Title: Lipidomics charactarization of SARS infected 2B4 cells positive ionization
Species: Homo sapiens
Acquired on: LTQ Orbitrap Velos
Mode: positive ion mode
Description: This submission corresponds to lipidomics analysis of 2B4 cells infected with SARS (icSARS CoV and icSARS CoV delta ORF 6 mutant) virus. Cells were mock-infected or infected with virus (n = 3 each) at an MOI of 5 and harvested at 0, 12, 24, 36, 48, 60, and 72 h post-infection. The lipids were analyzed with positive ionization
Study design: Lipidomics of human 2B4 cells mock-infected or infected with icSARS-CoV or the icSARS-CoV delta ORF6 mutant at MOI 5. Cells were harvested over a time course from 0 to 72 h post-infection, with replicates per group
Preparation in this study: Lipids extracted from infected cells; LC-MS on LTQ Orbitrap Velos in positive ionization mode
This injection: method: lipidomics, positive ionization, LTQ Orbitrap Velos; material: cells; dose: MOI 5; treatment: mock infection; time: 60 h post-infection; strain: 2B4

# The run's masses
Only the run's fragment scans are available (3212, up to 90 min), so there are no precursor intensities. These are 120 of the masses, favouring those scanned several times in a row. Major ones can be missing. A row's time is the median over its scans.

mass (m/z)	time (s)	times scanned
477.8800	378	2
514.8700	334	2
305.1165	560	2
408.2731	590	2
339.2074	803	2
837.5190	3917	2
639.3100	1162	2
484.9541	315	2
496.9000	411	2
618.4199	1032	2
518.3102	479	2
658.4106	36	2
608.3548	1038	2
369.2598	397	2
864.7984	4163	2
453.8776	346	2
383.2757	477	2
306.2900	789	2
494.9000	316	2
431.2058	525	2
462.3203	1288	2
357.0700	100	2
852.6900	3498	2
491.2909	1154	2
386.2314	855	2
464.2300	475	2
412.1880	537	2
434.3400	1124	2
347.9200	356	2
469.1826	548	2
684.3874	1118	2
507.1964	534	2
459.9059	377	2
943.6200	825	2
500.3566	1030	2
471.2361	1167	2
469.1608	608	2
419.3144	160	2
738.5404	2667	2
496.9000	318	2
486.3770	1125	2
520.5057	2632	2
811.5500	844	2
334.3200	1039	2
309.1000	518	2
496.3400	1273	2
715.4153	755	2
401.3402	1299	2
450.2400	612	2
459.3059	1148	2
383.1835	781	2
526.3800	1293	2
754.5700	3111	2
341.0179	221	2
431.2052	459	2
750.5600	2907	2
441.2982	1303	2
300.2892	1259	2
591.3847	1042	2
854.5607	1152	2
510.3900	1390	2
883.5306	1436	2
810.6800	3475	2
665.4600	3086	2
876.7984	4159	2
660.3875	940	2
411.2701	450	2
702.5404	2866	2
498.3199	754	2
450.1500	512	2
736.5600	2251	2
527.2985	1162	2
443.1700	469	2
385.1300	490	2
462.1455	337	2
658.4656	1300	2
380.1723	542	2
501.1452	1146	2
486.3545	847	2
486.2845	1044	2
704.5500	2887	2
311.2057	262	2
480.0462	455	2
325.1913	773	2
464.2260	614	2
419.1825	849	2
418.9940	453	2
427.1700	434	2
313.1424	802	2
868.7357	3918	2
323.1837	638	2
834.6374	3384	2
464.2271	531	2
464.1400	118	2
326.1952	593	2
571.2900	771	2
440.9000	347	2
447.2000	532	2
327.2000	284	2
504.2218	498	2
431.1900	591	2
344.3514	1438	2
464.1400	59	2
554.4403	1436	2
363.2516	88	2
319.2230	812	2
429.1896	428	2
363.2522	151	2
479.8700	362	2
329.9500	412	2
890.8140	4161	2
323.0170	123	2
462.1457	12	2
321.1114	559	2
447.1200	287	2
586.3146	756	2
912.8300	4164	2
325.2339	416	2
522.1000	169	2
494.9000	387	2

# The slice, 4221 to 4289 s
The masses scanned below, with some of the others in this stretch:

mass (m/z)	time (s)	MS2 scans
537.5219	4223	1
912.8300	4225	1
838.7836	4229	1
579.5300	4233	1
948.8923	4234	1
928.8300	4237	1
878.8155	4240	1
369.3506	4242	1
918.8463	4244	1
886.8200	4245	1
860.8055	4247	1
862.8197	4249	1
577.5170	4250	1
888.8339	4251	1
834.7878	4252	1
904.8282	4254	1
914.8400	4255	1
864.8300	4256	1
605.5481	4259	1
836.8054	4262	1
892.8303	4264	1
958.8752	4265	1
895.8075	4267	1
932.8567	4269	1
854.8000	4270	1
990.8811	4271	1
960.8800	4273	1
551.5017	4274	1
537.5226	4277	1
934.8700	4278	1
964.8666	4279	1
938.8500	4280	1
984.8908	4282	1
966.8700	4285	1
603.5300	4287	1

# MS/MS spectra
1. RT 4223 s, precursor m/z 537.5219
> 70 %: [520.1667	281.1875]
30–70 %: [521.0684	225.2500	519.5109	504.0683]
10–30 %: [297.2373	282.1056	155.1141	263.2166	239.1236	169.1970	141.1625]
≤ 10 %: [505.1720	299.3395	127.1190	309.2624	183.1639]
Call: Mass differences fit H2O to 519.5109. By mass alone: 141.1625 C10H21+.

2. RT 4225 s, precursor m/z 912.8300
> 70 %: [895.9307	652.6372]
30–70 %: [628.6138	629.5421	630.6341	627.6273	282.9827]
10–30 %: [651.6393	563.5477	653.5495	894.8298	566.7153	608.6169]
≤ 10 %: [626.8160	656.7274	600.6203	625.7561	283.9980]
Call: Ion formula probably C59H110NO5+. This scan alone may not settle the call.
Peak formulas, by exact mass: 894.8298 C59H108NO4+ (H2O lost); 652.6372 C45H82NO+; 651.6393 C46H83O+; 629.5421 C41H73O4+; 627.6273 C40H83O4+; 608.6169 C43H78N+; 563.5477 C41H71+

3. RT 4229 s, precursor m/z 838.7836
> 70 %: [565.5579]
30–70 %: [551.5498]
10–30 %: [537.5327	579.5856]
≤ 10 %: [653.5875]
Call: C52H104NO6+; most likely C52H100O6 as [M+NH4]+. No structure assigned. This scan alone may not settle the call.
Peak formulas, by exact mass: 565.5579 C37H73O3+

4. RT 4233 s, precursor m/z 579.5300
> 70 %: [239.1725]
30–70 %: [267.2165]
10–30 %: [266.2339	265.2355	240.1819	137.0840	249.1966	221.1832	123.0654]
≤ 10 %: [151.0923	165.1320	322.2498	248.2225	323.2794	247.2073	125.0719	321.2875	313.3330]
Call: The ion is C37H71O4+. This scan alone may not settle the call.

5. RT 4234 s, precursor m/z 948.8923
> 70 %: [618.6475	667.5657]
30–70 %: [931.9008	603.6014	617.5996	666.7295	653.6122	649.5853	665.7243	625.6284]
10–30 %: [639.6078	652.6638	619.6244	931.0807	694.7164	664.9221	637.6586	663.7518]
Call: Ion formula probably C60H118NO6+.
Peak formulas, by exact mass: 653.6122 C41H81O5+; 652.6638 C42H86NO3+; 618.6475 C42H84NO+; 603.6014 C41H79O2+

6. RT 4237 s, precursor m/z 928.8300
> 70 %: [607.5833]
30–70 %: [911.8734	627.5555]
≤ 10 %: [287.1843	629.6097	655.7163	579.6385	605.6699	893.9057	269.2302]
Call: Ion formula probably C59H110NO6+.
Peak formulas, by exact mass: 655.7163 C47H91+; 629.6097 C39H81O5+; 627.5555 C38H75O6+; 607.5833 C43H75O+; 579.6385 C40H83O+; 287.1843 C15H27O5+

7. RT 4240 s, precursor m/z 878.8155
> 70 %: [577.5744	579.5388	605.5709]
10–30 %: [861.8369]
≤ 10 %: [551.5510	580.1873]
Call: Ion formula probably C55H108NO6+.
Peak formulas, by exact mass: 579.5388 C37H71O4+

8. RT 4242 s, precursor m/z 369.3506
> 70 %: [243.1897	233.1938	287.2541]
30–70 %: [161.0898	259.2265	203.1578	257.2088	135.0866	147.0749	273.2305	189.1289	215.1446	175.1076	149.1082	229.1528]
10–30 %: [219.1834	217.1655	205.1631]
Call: The ion is C27H45+. This scan alone may not settle the call. Some main peaks are unassigned, so the spectrum may be mixed.

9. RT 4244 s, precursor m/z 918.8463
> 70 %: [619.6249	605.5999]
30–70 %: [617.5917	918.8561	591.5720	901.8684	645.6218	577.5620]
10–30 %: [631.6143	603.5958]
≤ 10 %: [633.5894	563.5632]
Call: Ion formula probably C58H112NO6+. This scan alone may not settle the call.
Peak formulas, by exact mass: 918.8561 C58H112NO6+ precursor; 645.6218 C43H81O3+; 617.5917 C41H77O3+; 591.5720 C39H75O3+

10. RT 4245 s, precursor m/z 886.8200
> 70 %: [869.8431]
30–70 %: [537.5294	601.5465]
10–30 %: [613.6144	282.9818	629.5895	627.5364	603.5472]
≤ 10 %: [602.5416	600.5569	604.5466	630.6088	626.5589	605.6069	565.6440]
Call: Ion formula probably C57H108NO5+. This scan alone may not settle the call.

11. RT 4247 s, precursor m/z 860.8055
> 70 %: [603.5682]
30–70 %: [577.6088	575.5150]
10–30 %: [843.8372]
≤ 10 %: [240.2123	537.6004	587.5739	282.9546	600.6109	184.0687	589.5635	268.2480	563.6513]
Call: Ion formula probably C55H106NO5+. This ion alone may not settle the call.
Peak formulas, by exact mass: 603.5682 C40H75O3+; 600.6109 C41H78NO+; 587.5739 C40H75O2+; 563.6513 C40H83+; 537.6004 C37H77O+

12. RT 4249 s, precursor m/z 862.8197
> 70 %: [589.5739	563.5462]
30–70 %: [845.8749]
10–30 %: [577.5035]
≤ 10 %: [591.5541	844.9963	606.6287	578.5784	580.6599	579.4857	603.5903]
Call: Ion formula probably C55H108NO5+.

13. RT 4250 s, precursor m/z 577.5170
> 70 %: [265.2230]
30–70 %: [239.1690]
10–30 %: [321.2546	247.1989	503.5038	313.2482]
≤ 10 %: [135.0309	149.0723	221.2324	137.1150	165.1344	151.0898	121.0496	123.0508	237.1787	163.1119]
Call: Ion formula probably C37H69O4+. This scan alone may not settle the call. Some main peaks are unassigned, so the spectrum may be mixed.

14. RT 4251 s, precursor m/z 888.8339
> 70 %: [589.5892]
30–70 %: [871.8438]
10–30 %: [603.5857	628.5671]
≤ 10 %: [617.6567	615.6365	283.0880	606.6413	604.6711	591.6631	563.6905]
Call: Ion formula probably C57H110NO5+.
Peak formulas, by exact mass: 617.6567 C43H85O+; 615.6365 C43H83O+; 604.6711 C42H86N+; 589.5892 C40H77O2+

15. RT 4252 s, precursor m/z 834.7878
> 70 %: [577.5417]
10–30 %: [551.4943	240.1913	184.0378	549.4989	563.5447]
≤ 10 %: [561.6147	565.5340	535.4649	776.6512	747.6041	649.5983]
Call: Ion formula probably C53H104NO5+. This scan alone may not settle the call.
Peak formulas, by exact mass: 563.5447 C37H71O3+; 535.4649 C34H63O4+

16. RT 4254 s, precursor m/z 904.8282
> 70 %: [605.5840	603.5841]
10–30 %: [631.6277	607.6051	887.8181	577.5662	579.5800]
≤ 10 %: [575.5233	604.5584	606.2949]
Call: The ion is C57H110NO6+. Class: Glycerolipids. This scan alone may not settle the call.
Peak formulas, by exact mass: 607.6051 C40H79O3+; 605.5840 C40H77O3+; 604.5584 C39H74NO3+; 575.5233 C34H71O6+

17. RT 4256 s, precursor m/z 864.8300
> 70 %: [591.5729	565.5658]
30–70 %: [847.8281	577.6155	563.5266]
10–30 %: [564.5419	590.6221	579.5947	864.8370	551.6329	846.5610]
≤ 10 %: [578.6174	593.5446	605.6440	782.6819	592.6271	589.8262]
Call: Ion formula probably C55H110NO5+.
Peak formulas, by exact mass: 864.8370 C55H110NO5+ precursor; 593.5446 C38H73O4+; 591.5729 C39H75O3+; 590.6221 C40H80NO+

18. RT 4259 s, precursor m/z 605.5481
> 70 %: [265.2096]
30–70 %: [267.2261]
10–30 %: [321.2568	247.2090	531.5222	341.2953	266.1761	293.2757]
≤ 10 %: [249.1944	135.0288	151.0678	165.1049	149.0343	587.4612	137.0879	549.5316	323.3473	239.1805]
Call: Ion formula probably C39H73O4+. This scan alone may not settle the call.

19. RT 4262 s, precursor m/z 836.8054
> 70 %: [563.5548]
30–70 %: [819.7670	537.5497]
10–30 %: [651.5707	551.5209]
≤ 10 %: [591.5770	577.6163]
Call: Ion formula probably C53H106NO5+. This scan alone may not settle the call. Some main peaks are unassigned, so the spectrum may be mixed.

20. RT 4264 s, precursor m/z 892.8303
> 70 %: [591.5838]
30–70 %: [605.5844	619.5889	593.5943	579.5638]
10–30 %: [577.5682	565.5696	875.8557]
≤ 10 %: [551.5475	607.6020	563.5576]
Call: Ion formula probably C56H110NO6+. This scan alone may not settle the call.

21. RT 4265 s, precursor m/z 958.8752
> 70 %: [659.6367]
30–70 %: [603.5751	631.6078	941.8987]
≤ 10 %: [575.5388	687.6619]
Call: Ion formula probably C61H116NO6+.
Peak formulas, by exact mass: 687.6619 C46H87O3+; 659.6367 C44H83O3+; 631.6078 C42H79O3+; 603.5751 C40H75O3+; 575.5388 C38H71O3+

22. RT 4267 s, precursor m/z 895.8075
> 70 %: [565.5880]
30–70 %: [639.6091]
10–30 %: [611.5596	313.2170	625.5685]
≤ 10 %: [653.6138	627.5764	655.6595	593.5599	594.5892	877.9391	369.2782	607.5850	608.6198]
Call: C59H107O5+; most likely C59H106O5 as [M+H]+. No structure assigned. Class: Glycerolipids. This scan alone may not settle the call.
Peak formulas, by exact mass: 655.6595 C42H87O4+; 653.6138 C41H81O5+; 639.6091 C44H79O2+; 627.5764 C42H75O3+; 625.5685 C39H77O5+; 611.5596 C38H75O5+; 607.5850 C43H75O+; 593.5599 C42H73O+; 565.5880 C38H77O2+; 369.2782 C25H37O2+; 313.2170 C21H29O2+

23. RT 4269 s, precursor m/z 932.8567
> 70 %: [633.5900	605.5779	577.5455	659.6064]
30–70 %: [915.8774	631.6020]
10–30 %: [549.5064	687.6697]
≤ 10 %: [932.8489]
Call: The ion is C59H114NO6+. Class: Glycerolipids.
Peak formulas, by exact mass: 687.6697 C46H87O3+; 631.6020 C42H79O3+

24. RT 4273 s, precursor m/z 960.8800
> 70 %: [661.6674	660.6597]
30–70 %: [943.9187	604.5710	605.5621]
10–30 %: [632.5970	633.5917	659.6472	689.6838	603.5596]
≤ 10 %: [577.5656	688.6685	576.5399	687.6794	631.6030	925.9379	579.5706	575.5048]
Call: Ion formula probably C61H116NO6+. The selected precursor is its M+2 isotope peak.

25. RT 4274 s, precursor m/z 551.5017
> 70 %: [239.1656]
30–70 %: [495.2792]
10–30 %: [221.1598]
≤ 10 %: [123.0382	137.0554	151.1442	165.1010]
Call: The ion is C35H67O4+. Class: Glycerolipids. This scan alone may not settle the call.
Peak formulas, by exact mass: 239.1656 C14H23O3+

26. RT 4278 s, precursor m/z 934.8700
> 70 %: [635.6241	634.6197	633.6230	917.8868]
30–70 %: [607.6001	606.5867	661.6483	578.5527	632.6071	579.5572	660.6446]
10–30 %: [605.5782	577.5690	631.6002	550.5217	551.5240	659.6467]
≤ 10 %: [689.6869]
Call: Ion formula probably C59H114NO6+. The selected precursor is its M+2 isotope peak.

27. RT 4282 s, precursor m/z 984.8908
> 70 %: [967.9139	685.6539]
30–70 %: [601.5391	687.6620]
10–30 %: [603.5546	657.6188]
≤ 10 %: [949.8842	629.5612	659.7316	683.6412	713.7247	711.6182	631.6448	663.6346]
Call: Ion formula probably C63H118NO6+.
Peak formulas, by exact mass: 687.6620 C46H87O3+; 685.6539 C46H85O3+; 663.6346 C43H83O4+; 657.6188 C44H81O3+; 631.6448 C43H83O2+; 603.5546 C36H75O6+; 601.5391 C36H73O6+

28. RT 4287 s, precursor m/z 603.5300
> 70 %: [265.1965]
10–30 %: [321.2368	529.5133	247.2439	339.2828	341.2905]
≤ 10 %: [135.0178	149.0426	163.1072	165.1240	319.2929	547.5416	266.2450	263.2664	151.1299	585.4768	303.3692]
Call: Ion formula probably C39H71O4+.
Peak formulas, by exact mass: 547.5416 C37H71O2+ (C2O2 lost); 265.1965 C20H25+; 247.2439 C18H31+

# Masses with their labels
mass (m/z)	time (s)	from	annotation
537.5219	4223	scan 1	not assigned
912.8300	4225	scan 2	tentatively C59H110NO5+
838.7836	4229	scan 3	probably C52H100O6 [M+NH4]+
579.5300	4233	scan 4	probably C37H71O4+
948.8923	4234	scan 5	tentatively C60H118NO6+
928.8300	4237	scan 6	tentatively C59H110NO6+
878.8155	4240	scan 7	tentatively C55H108NO6+
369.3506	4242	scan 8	probably C27H45+ (the spectrum may be mixed)
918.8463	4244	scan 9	tentatively C58H112NO6+
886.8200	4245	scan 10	tentatively C57H108NO5+
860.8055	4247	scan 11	tentatively C55H106NO5+
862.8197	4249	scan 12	tentatively C55H108NO5+
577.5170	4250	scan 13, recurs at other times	tentatively C37H69O4+ (the spectrum may be mixed) (perhaps background, or a peak's tail)
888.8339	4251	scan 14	tentatively C57H110NO5+
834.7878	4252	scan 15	tentatively C53H104NO5+
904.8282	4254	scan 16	probably C57H110NO6+
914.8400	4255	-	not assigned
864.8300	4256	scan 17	tentatively C55H110NO5+
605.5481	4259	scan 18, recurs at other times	tentatively C39H73O4+ (perhaps background, or a peak's tail)
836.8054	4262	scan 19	tentatively C53H106NO5+ (the spectrum may be mixed)
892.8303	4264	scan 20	tentatively C56H110NO6+
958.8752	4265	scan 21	tentatively C61H116NO6+
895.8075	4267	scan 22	probably C59H106O5 [M+H]+
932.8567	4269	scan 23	C59H114NO6+
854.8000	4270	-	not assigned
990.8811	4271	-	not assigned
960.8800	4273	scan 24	perhaps an isotope peak of C61H116NO6+
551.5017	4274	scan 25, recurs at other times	probably C35H67O4+ (perhaps background, or a peak's tail)
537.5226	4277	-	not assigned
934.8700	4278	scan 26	perhaps an isotope peak of C59H114NO6+
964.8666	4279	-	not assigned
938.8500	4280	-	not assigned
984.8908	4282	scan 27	tentatively C63H118NO6+
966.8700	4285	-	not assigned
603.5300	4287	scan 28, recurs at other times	tentatively C39H71O4+ (perhaps background, or a peak's tail)